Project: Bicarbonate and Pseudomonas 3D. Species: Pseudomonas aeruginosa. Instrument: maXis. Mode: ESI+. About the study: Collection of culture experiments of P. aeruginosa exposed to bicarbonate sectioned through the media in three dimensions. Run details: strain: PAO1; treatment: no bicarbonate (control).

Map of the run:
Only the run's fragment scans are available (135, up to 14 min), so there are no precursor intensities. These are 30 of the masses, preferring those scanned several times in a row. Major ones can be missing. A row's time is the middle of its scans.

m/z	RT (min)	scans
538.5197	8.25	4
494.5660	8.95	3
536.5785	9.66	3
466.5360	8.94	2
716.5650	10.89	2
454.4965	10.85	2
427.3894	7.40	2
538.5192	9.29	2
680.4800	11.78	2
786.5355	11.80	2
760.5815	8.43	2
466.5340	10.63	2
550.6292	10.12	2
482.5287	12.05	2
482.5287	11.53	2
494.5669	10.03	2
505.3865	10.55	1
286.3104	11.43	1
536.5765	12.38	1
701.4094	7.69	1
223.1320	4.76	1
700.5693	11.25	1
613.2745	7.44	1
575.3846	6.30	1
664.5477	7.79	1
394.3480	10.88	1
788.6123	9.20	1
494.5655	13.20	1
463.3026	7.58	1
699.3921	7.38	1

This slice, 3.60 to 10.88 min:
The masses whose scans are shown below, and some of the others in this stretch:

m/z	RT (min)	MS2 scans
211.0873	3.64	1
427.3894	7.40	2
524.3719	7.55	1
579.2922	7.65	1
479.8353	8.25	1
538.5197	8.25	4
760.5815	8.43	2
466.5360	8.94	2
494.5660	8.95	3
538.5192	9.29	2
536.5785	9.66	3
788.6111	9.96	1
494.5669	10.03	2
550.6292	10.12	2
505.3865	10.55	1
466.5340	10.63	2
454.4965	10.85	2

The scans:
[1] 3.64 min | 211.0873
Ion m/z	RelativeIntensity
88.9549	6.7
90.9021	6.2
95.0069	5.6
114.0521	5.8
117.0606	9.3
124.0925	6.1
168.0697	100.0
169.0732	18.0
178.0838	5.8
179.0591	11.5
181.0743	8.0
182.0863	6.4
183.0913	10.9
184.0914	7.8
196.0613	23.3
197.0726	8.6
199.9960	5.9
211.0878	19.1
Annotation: Ion C13H11N2O+, likely [M+H]+ of C13H10N2O; structure open.

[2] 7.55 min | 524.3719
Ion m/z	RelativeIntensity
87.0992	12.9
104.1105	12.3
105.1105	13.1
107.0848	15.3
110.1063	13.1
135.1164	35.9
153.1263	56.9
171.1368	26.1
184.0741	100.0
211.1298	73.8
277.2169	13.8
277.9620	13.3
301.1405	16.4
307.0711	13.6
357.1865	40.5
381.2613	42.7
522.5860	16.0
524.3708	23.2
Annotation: Best ion formula, uncertain: C26H55NO7P+.

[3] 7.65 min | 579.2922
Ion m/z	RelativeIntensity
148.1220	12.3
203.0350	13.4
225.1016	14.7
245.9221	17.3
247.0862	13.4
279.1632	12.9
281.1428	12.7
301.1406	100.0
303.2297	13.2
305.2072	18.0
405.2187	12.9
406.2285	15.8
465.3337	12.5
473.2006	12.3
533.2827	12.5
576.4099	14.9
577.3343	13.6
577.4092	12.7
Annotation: Mass differences fit CH2O2 to 533.2827. Formula: undetermined. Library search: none.

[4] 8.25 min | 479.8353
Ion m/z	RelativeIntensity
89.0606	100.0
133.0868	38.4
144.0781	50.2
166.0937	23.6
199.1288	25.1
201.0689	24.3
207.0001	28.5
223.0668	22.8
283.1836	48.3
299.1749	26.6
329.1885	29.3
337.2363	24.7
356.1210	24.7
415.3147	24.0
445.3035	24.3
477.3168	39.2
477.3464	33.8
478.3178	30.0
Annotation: Fragments with one fitting formula: 89.0606 C4H9O2+. Often a marker: 89.0606 (polyethylene glycol unit); isomers are possible. Formula: undetermined. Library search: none.

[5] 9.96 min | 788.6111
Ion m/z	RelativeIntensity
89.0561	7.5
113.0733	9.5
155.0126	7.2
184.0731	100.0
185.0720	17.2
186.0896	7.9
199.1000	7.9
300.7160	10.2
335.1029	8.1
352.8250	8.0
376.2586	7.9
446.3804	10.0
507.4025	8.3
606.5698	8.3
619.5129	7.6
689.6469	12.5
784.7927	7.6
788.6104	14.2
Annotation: Best ion formula, uncertain: C44H87NO8P+. This scan alone may not settle the call. Confidence 0.88.
Peak formulas, by exact mass: 184.0731 C5H15NO4P+; 376.2586 C19H39NO4P+; 446.3804 C25H52NO5+; 507.4025 C31H55O5+; 788.6104 precursor

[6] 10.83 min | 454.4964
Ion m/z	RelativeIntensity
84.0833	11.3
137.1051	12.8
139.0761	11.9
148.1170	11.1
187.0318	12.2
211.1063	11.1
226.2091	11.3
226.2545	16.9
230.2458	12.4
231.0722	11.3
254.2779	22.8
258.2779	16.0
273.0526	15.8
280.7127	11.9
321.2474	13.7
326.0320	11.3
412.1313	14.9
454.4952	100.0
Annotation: Best ion formula, uncertain: C30H64NO+. This scan alone may not settle the call. Some main peaks are unassigned, so the spectrum may be mixed.

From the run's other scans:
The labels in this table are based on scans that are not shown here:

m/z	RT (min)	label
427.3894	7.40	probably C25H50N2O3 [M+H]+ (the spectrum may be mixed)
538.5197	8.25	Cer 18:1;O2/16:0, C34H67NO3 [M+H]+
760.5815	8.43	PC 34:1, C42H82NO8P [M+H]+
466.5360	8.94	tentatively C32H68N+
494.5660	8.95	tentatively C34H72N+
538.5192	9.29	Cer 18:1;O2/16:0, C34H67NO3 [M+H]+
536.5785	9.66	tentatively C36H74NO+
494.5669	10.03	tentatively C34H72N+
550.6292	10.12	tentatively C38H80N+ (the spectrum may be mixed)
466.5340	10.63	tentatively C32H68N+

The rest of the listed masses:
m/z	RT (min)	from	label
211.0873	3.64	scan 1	probably C13H10N2O [M+H]+
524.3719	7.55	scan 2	tentatively C26H55NO7P+
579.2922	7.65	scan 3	no label
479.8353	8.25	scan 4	no label
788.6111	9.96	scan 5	tentatively C44H87NO8P+
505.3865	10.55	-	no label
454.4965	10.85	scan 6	tentatively C30H64NO+ (the spectrum may be mixed)